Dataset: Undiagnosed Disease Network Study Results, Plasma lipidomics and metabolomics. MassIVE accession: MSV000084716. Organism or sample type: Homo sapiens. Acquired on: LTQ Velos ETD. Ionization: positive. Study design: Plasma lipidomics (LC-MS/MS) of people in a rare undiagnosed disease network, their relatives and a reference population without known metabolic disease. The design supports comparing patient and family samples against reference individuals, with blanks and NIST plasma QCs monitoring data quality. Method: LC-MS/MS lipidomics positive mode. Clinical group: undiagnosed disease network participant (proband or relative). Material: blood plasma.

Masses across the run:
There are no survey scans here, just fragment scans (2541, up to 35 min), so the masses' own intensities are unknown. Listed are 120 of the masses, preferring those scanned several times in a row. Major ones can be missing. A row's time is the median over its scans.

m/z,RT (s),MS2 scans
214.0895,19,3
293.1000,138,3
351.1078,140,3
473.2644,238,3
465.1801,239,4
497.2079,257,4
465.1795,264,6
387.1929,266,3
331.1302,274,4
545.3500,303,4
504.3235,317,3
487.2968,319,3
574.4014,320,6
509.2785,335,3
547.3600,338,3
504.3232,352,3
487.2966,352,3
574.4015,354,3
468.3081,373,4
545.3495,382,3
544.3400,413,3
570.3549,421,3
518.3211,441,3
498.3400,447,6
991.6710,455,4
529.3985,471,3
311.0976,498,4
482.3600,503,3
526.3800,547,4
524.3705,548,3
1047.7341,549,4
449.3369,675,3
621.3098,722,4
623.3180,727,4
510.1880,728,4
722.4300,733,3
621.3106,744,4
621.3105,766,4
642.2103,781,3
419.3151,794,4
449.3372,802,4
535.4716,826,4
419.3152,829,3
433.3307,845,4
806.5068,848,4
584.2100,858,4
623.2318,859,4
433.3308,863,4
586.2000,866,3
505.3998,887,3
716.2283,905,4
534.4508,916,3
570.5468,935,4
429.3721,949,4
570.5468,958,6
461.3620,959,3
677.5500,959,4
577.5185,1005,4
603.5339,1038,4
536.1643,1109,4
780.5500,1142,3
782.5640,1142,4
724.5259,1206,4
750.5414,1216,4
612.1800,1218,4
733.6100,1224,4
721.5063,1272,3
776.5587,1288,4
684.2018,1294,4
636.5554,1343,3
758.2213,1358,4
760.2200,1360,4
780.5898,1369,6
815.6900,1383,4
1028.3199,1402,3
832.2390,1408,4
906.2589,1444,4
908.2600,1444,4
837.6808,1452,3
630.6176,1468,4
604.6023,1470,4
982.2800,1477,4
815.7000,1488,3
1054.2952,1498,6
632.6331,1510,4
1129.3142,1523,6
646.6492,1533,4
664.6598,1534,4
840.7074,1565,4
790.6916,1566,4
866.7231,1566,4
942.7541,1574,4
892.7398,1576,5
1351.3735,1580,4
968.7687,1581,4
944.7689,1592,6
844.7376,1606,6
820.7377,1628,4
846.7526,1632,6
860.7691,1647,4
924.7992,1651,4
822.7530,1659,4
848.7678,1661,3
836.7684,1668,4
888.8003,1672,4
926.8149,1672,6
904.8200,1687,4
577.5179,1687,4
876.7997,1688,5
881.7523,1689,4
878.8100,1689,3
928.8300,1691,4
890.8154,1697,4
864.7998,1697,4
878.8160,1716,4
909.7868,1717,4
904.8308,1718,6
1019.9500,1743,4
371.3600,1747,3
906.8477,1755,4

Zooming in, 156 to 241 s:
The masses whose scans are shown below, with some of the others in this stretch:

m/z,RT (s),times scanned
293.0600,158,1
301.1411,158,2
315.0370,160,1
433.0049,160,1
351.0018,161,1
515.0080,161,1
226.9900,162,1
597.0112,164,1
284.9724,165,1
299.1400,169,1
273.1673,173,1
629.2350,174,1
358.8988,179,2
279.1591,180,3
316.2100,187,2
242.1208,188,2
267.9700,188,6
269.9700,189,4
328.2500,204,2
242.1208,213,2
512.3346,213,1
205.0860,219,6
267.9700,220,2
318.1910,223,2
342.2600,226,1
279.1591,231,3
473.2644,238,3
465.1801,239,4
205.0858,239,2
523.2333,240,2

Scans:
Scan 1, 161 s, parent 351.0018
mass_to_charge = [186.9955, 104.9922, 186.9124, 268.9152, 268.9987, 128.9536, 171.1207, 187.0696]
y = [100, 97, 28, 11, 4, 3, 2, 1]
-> Reads as salt cluster ion (C8H12O8Na5+). (p = 0.97)

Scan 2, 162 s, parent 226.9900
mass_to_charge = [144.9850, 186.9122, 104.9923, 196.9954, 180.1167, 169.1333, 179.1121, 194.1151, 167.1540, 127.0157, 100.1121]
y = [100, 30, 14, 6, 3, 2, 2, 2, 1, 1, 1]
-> Likely inorganic or metal-containing ion. (p = 0.80)

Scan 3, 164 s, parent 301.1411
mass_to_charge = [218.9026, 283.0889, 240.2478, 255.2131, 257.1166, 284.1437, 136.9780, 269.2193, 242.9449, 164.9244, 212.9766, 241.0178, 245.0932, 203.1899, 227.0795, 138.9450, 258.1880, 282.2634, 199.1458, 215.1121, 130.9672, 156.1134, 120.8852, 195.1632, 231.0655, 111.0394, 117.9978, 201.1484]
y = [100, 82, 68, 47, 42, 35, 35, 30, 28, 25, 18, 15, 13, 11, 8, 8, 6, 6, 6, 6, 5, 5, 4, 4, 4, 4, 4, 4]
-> Ion formula probably C16H22NaO4+. This scan alone may not settle the call. Some main peaks are unassigned, so the spectrum may be mixed.

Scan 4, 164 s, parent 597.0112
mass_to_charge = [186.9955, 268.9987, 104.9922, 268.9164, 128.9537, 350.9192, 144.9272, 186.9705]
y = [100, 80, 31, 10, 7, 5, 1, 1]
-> Reads as salt cluster ion (C14H21O14Na8+). (p = 0.94)

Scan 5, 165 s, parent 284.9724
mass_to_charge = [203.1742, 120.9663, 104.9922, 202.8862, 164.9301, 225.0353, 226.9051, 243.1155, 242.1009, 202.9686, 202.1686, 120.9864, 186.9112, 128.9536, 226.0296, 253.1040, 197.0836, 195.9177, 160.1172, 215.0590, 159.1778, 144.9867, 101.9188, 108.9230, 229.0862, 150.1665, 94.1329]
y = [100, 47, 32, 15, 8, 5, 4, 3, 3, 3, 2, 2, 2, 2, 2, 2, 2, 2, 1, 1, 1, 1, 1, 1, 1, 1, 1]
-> Reads as salt cluster ion (C6H9O6Na3K+). (p = 0.96)

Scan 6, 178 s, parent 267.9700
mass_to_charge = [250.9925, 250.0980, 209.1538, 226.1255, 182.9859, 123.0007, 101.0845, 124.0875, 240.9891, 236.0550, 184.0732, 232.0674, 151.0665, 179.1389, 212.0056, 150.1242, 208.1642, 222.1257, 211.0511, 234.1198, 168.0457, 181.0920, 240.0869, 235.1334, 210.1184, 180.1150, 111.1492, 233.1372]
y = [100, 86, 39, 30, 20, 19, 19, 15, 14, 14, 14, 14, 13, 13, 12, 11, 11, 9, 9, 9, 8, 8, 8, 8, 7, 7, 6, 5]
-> Likely inorganic or metal-containing ion. This scan alone may not settle the call. (p = 0.78)

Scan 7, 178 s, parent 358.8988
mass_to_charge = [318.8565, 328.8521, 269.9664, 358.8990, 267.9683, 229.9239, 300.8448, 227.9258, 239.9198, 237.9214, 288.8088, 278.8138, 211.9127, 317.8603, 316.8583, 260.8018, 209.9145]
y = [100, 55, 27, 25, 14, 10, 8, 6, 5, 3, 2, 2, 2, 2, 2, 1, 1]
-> Likely inorganic or metal-containing ion. (p = 0.80)

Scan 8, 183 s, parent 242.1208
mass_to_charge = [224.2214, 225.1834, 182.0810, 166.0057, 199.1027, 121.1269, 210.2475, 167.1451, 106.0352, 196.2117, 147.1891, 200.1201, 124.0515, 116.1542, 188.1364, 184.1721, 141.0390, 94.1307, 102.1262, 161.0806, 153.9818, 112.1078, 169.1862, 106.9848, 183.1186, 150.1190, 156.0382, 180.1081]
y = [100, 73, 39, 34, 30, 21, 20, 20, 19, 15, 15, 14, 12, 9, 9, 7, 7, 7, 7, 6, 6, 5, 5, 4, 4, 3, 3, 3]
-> Ion formula probably C12H20NO2S+. This scan alone may not settle the call. Some main peaks are unassigned, so the spectrum may be mixed.

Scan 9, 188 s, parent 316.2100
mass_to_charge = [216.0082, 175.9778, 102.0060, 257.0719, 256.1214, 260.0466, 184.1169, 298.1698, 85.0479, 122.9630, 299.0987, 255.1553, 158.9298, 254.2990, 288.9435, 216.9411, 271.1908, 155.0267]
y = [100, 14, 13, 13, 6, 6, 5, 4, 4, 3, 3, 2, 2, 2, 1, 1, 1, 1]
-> Ion formula probably C16H30NO5+. This scan alone may not settle the call. Some main peaks are unassigned, so the spectrum may be mixed.

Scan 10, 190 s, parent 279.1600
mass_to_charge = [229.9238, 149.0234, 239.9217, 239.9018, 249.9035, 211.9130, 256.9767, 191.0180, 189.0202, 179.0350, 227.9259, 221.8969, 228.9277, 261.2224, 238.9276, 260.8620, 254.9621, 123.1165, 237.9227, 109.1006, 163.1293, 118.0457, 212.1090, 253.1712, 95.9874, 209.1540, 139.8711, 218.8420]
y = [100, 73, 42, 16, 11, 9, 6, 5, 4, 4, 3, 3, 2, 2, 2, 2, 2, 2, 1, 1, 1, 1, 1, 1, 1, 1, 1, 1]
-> Ion formula probably C16H23O4+. Some main peaks are unassigned, so the spectrum may be mixed.

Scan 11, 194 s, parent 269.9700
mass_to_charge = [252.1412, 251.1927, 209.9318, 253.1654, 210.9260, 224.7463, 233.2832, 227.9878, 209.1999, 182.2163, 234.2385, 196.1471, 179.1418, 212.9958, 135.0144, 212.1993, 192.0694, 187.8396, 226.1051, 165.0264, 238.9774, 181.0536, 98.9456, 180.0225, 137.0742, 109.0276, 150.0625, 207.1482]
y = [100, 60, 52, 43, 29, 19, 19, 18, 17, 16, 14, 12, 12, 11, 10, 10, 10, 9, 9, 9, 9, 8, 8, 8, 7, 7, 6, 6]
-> Likely inorganic or metal-containing ion. This scan alone may not settle the call. (p = 0.78)

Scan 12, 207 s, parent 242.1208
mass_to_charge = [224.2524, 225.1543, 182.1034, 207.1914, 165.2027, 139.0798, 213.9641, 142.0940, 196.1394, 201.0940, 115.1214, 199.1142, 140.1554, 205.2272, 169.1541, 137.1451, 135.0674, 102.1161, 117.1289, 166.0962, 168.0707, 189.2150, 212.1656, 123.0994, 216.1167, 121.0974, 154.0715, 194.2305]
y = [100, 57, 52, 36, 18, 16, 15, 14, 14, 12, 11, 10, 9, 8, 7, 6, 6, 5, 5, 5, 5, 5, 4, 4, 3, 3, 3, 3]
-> Ion formula probably C12H20NO2S+. This scan alone may not settle the call. Some main peaks are unassigned, so the spectrum may be mixed.

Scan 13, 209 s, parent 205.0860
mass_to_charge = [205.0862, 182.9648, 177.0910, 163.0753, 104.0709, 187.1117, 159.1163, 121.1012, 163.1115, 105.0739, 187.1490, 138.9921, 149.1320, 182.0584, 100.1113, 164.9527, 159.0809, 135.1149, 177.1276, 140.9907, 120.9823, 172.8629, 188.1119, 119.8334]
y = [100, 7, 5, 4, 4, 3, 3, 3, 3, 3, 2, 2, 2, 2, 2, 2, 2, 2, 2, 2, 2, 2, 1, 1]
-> Ion formula probably C12H13O3+. This scan alone may not settle the call.

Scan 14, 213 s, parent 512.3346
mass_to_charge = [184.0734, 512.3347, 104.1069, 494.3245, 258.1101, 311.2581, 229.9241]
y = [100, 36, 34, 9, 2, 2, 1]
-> A weak lead: LPC 16:0;O, C24H50NO8P, [M+H]+. (p = 0.99).
Peak formulas, by exact mass:
512.3347: C24H51NO8P+ (precursor)
494.3245: C24H49NO7P+ (loss of H2O)
184.0734: C5H15NO4P+
104.1069: C5H14NO+

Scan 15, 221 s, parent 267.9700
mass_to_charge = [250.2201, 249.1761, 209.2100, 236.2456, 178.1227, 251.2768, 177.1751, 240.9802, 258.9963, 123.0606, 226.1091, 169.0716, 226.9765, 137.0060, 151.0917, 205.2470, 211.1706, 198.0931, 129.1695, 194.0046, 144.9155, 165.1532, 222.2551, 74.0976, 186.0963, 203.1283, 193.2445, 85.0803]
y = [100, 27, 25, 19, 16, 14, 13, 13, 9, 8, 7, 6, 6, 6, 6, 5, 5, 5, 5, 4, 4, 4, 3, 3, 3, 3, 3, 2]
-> Likely inorganic or metal-containing ion. This scan alone may not settle the call. (p = 0.78)

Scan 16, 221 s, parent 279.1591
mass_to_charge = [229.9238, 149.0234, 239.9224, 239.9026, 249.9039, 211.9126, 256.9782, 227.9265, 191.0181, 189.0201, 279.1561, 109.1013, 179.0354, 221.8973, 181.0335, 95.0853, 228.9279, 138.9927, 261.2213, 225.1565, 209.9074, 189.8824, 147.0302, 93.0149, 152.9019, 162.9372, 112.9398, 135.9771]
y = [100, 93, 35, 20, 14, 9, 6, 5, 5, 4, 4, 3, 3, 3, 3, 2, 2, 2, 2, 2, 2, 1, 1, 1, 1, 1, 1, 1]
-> Ion formula probably C16H23O4+. Some main peaks are unassigned, so the spectrum may be mixed.

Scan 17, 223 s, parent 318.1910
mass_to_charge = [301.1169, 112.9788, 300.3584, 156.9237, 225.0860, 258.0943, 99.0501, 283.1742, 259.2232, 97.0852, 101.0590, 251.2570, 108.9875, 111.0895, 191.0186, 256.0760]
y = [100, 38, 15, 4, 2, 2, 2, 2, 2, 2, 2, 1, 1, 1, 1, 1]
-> Ion formula probably C15H28NO6+. This scan alone may not settle the call. Some main peaks are unassigned, so the spectrum may be mixed.

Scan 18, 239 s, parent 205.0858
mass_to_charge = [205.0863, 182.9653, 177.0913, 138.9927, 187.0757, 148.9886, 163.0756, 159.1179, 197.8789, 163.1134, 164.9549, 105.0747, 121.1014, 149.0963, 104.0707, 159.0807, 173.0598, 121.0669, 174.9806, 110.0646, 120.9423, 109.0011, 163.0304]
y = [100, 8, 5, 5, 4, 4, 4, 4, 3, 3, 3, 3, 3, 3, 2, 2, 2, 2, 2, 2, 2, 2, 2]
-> Ion formula probably C12H13O3+. This scan alone may not settle the call.

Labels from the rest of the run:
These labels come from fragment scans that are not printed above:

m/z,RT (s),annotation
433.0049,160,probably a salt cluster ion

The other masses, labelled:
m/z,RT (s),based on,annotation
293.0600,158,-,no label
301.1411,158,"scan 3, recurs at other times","tentatively C16H22NaO4+ (the spectrum may be mixed) (perhaps background, or a peak's tail)"
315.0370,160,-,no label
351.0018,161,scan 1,probably a salt cluster ion
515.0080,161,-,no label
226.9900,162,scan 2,probably an inorganic or metal-containing ion
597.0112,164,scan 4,probably a salt cluster ion
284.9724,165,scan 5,probably a salt cluster ion
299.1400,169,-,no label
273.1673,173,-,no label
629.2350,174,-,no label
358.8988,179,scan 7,probably an inorganic or metal-containing ion
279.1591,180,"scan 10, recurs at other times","tentatively C16H23O4+ (the spectrum may be mixed) (perhaps background, or a peak's tail)"
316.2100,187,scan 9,tentatively C16H30NO5+ (the spectrum may be mixed)
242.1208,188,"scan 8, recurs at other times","tentatively C12H20NO2S+ (the spectrum may be mixed) (perhaps background, or a peak's tail)"
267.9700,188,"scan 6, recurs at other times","probably an inorganic or metal-containing ion (perhaps background, or a peak's tail)"
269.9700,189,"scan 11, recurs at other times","probably an inorganic or metal-containing ion (perhaps background, or a peak's tail)"
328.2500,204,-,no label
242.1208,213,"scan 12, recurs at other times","tentatively C12H20NO2S+ (the spectrum may be mixed) (perhaps background, or a peak's tail)"
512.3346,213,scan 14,"tentatively LPC 16:0;O, C24H50NO8P [M+H]+"
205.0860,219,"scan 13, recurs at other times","tentatively C12H13O3+ (perhaps background, or a peak's tail)"
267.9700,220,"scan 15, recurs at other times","probably an inorganic or metal-containing ion (perhaps background, or a peak's tail)"
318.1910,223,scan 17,tentatively C15H28NO6+ (the spectrum may be mixed)
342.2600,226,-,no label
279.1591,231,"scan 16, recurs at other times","tentatively C16H23O4+ (the spectrum may be mixed) (perhaps background, or a peak's tail)"
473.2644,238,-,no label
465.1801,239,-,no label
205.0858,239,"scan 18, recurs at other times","tentatively C12H13O3+ (perhaps background, or a peak's tail)"
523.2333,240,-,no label